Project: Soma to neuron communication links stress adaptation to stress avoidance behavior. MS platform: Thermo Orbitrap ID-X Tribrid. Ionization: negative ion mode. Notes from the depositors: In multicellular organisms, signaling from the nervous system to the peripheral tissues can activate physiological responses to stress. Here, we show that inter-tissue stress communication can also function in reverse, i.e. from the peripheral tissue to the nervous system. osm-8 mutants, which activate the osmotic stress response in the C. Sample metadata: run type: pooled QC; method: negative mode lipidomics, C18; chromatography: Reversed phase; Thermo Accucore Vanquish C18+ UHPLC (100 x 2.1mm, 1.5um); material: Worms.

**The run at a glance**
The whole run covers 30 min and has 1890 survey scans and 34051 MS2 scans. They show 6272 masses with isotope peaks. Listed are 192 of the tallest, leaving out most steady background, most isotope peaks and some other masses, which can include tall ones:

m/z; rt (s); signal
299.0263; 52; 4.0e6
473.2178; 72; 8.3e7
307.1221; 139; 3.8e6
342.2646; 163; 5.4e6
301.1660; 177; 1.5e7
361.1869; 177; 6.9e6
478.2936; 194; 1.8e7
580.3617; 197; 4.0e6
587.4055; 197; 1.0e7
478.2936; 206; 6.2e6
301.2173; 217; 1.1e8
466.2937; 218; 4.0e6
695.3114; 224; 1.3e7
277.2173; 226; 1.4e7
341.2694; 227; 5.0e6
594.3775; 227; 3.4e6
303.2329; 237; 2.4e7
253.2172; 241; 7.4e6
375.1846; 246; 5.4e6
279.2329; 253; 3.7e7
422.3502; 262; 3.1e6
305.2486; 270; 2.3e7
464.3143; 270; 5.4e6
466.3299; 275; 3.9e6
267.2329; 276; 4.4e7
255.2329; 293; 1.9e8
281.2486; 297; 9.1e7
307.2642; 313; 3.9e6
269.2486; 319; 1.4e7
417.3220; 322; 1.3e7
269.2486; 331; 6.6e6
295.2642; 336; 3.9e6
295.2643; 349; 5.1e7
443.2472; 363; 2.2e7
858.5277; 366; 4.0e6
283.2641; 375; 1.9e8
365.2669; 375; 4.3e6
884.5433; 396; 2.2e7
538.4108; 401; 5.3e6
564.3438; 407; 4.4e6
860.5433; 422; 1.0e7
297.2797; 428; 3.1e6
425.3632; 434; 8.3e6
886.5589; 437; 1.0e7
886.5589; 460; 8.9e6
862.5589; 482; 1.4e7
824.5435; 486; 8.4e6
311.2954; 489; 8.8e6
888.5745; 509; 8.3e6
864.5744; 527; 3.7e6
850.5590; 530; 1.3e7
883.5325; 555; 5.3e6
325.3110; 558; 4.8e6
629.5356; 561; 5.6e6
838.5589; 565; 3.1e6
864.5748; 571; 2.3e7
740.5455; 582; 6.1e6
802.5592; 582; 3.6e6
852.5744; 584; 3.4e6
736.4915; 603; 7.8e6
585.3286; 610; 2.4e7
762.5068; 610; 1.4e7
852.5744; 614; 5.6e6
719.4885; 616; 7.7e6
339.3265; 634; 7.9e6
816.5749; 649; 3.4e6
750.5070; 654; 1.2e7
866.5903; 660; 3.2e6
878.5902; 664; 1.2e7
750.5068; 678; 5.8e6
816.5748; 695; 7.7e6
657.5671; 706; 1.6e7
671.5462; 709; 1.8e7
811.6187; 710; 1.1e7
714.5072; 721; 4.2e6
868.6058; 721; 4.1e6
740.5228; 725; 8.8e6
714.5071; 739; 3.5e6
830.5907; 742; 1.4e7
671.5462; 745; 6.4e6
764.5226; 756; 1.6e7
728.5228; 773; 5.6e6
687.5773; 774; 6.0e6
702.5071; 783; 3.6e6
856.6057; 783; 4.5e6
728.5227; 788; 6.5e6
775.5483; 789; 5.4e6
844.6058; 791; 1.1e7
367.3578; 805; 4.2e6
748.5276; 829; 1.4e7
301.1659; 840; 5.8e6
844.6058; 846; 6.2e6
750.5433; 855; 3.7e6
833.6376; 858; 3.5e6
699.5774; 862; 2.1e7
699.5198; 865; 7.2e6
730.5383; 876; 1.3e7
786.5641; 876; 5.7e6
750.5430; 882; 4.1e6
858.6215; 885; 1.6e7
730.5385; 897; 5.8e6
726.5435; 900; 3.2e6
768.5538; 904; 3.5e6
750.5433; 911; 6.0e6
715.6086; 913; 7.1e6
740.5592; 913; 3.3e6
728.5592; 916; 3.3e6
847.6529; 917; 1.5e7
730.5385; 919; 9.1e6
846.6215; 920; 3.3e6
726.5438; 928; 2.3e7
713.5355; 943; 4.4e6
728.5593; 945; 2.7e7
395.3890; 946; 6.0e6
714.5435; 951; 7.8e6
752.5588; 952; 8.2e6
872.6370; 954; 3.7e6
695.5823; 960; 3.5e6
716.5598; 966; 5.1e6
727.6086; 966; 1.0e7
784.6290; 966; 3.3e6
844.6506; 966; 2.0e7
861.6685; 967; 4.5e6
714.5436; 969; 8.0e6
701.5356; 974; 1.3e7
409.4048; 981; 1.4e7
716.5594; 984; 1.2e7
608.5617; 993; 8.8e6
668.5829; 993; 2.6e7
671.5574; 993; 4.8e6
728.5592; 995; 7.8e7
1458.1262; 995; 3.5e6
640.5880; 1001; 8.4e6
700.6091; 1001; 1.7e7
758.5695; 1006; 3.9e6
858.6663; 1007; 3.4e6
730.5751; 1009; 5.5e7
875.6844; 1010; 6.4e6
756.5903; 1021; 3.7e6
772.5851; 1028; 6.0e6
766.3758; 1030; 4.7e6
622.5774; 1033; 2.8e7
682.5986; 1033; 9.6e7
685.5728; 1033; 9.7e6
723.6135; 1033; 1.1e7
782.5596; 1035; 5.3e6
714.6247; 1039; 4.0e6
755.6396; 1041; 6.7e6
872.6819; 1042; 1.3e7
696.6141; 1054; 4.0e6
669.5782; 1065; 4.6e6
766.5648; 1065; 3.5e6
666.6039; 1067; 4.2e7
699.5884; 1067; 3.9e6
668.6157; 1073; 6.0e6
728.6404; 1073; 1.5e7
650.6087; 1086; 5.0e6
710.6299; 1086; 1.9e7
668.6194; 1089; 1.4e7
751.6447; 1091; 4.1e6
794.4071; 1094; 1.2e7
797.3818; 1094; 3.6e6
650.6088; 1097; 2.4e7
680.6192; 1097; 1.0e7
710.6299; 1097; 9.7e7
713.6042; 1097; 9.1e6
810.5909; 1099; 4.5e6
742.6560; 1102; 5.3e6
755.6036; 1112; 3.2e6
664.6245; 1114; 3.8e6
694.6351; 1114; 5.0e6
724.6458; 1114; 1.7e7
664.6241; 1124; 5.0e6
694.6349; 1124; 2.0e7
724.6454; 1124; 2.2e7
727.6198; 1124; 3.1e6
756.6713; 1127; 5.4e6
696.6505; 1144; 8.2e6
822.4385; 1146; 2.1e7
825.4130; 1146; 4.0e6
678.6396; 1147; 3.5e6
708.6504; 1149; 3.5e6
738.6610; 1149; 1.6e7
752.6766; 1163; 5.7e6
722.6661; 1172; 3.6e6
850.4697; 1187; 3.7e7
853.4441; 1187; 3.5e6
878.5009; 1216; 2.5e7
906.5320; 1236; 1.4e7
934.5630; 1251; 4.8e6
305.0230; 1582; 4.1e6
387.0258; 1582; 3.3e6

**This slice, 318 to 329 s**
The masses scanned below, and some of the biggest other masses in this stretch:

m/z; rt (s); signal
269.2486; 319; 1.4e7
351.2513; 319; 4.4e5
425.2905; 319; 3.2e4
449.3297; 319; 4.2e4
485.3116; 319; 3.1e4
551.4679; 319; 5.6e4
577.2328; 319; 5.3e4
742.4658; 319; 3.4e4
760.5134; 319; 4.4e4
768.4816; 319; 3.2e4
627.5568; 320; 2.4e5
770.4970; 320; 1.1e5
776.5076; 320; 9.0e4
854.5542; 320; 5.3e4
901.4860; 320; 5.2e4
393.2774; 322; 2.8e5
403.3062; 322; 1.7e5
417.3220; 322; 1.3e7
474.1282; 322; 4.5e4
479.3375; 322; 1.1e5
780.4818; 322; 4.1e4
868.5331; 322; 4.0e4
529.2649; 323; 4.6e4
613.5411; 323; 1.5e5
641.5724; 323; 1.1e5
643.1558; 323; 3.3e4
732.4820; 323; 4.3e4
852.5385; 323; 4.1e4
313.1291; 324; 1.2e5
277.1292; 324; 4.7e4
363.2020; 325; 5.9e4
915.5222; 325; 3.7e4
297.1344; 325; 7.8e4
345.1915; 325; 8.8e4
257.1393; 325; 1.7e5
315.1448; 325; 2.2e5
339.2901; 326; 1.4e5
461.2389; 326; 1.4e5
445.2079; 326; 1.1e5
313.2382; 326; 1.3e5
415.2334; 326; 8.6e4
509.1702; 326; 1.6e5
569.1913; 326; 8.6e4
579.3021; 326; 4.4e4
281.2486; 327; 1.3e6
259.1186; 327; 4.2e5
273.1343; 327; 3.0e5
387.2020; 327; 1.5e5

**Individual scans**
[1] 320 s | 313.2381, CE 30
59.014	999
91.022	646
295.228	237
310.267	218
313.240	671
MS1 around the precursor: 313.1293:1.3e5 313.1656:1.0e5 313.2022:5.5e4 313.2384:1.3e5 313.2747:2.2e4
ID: Tentative composition C18H33O4-. Confidence 0.76. The spectrum may be mixed.
Fragment ions:
- 59.014: C2H3O2-
- 295.228: C18H31O3-
- 313.240: C18H33O4- precursor

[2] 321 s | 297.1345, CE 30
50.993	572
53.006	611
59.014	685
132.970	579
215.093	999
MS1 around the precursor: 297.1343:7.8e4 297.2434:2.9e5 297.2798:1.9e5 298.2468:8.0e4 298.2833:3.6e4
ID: Tentative composition C15H21O6-. A better scan would help confirm this. The spectrum may be mixed.

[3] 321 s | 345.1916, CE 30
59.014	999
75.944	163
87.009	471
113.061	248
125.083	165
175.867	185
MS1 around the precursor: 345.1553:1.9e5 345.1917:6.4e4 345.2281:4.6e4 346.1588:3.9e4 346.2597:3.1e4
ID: The ion is C17H29O7-. Confidence 0.97.
Fragment ions:
- 59.014: C2H3O2-
- 87.009: C3H3O3-
- 113.061: C6H9O2-

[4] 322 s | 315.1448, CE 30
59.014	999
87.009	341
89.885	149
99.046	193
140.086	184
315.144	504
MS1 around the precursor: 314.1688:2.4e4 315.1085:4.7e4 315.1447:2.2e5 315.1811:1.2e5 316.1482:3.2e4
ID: Tentative composition C15H23O7-. Confidence 0.90.
Fragment ions:
- 59.014: C2H3O2-
- 87.009: C3H3O3-
- 99.046: C5H7O2-
- 315.144: C15H23O7- precursor

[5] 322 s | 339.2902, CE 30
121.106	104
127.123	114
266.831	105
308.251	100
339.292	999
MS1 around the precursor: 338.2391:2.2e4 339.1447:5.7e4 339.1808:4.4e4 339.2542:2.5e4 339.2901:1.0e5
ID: Tentative composition C21H39O3-. A better scan would help confirm this. The spectrum may be mixed.

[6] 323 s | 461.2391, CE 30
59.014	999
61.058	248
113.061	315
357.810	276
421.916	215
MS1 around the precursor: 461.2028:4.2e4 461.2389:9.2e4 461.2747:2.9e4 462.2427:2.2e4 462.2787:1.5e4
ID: The ion is C22H37O10-. A better scan would help confirm this. Confidence 0.94.
Fragment ions:
- 59.014: C2H3O2-
- 113.061: C6H9O2-

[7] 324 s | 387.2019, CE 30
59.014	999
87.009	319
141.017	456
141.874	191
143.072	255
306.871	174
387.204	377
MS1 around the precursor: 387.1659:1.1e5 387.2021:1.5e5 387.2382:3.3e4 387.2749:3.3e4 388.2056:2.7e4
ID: Tentative composition C19H31O8-. Confidence 0.57. The spectrum may be mixed.
Fragment ions:
- 59.014: C2H3O2-
- 87.009: C3H3O3-
- 143.072: C7H11O3-
- 387.204: C19H31O8- precursor

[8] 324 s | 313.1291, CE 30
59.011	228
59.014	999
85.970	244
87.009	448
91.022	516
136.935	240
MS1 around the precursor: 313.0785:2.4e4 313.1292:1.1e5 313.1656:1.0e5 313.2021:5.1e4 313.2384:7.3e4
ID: The ion is C15H21O7-. This ion alone may not settle the call. Confidence 0.97.
Fragment ions:
- 59.014: C2H3O2-
- 87.009: C3H3O3-

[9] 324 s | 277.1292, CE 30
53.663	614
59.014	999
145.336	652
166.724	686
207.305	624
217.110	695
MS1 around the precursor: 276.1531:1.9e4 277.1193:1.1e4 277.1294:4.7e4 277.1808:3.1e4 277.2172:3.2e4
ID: The ion is C12H21O7-. Some main peaks are unassigned, so the spectrum may be mixed. The spectrum may be mixed.

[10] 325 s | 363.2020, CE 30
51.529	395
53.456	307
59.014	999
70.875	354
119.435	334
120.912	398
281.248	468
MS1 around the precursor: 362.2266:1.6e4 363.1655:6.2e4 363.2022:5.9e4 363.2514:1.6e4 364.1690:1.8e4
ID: Tentative composition C17H31O8-. Some main peaks are unassigned, so the spectrum may be mixed. The spectrum may be mixed.

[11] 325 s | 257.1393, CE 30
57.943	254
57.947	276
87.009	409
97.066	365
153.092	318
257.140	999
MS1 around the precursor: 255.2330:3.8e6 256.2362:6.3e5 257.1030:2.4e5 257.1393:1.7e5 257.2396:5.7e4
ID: The ion is C13H21O5-. Confidence 0.92.
Fragment ions:
- 87.009: C3H3O3-
- 97.066: C6H9O-
- 153.092: C9H13O2-
- 257.140: C13H21O5- precursor

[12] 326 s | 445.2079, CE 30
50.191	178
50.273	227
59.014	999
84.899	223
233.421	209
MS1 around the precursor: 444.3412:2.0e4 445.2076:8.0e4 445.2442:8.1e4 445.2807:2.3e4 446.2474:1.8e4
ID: Tentative composition C21H33O10-. This ion alone may not settle the call. Confidence 0.81. The spectrum may be mixed.
Fragment ions:
- 59.014: C2H3O2-

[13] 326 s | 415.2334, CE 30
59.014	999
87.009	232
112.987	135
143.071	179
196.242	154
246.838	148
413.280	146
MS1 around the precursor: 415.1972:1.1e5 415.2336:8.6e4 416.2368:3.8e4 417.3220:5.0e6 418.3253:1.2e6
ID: The ion is C21H35O8-. Confidence 0.98.
Fragment ions:
- 59.014: C2H3O2-
- 87.009: C3H3O3-
- 112.987: C4HO4-
- 143.071: C7H11O3-

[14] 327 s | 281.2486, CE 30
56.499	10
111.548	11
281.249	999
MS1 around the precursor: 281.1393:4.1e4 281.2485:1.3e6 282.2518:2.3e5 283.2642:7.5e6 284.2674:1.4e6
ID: Tentative composition C18H33O2-. A better scan would help confirm this.

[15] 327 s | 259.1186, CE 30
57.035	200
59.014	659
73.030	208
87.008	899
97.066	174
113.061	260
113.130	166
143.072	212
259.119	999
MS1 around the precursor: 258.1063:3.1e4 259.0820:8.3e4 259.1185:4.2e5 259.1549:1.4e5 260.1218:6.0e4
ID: The ion is C12H19O6-. Confidence 1.00.
Fragment ions:
- 57.035: C3H5O-
- 59.014: C2H3O2-
- 73.030: C3H5O2-
- 87.008: C3H3O3-
- 97.066: C6H9O-
- 113.061: C6H9O2-
- 143.072: C7H11O3-
- 259.119: C12H19O6- precursor

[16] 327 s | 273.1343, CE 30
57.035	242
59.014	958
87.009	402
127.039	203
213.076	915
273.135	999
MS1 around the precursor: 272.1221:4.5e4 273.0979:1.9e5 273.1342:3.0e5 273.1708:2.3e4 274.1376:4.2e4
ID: The ion is C13H21O6-. Confidence 1.00.
Fragment ions:
- 57.035: C3H5O-
- 59.014: C2H3O2-
- 87.009: C3H3O3-
- 127.039: C6H7O3-
- 213.076: C10H13O5-
- 273.135: C13H21O6- precursor

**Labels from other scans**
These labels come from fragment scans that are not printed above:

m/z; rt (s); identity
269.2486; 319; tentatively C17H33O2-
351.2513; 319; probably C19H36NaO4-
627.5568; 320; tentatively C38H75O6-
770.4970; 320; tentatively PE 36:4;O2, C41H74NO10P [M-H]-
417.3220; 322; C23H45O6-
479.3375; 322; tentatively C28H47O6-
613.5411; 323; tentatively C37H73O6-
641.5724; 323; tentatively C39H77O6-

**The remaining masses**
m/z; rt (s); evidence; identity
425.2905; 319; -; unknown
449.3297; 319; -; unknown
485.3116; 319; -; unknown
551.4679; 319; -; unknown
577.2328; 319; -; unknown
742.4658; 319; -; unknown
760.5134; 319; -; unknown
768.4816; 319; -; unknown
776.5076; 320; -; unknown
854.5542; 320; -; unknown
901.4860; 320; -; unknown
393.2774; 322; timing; probably [M+Cl]- of the molecule that gives 417.3220 (C21H42O4)
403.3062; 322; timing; probably [M+HCOO]- of the molecule that gives 417.3220 (C21H42O4)
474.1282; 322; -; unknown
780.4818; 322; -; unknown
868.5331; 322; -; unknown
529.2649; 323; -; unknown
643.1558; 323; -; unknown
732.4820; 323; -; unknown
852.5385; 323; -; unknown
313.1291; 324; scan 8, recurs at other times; probably C15H21O7- (perhaps background, or a peak's tail)
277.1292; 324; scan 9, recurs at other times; probably C12H21O7- (the spectrum may be mixed) (perhaps background, or a peak's tail)
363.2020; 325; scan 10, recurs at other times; tentatively C17H31O8- (the spectrum may be mixed) (perhaps background, or a peak's tail)
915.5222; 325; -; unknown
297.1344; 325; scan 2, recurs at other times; tentatively C15H21O6- (the spectrum may be mixed) (perhaps background, or a peak's tail)
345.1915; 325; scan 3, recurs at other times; C17H29O7- (perhaps background, or a peak's tail)
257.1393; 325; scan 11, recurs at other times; C13H21O5- (perhaps background, or a peak's tail)
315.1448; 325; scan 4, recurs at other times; tentatively C15H23O7- (perhaps background, or a peak's tail)
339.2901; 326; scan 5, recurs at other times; tentatively C21H39O3- (the spectrum may be mixed) (perhaps background, or a peak's tail)
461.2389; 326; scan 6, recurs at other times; probably C22H37O10- (perhaps background, or a peak's tail)
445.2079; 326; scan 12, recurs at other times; tentatively C21H33O10- (the spectrum may be mixed) (perhaps background, or a peak's tail)
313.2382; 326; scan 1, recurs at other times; tentatively C18H33O4- (the spectrum may be mixed) (perhaps background, or a peak's tail)
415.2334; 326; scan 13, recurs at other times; C21H35O8- (perhaps background, or a peak's tail)
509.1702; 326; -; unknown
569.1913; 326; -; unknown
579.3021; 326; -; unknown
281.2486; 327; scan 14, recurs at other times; tentatively C18H33O2- (perhaps background, or a peak's tail)
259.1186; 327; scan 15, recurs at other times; C12H19O6- (perhaps background, or a peak's tail)
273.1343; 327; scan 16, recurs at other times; C13H21O6- (perhaps background, or a peak's tail)
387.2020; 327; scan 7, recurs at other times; tentatively C19H31O8- (the spectrum may be mixed) (perhaps background, or a peak's tail)

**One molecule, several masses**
- At 322 s, 3 masses probably come from one molecule, C21H42O4: 417.3220 [M+CH3COO]-, 403.3062 [M+HCOO]- and 393.2774 [M+Cl]-.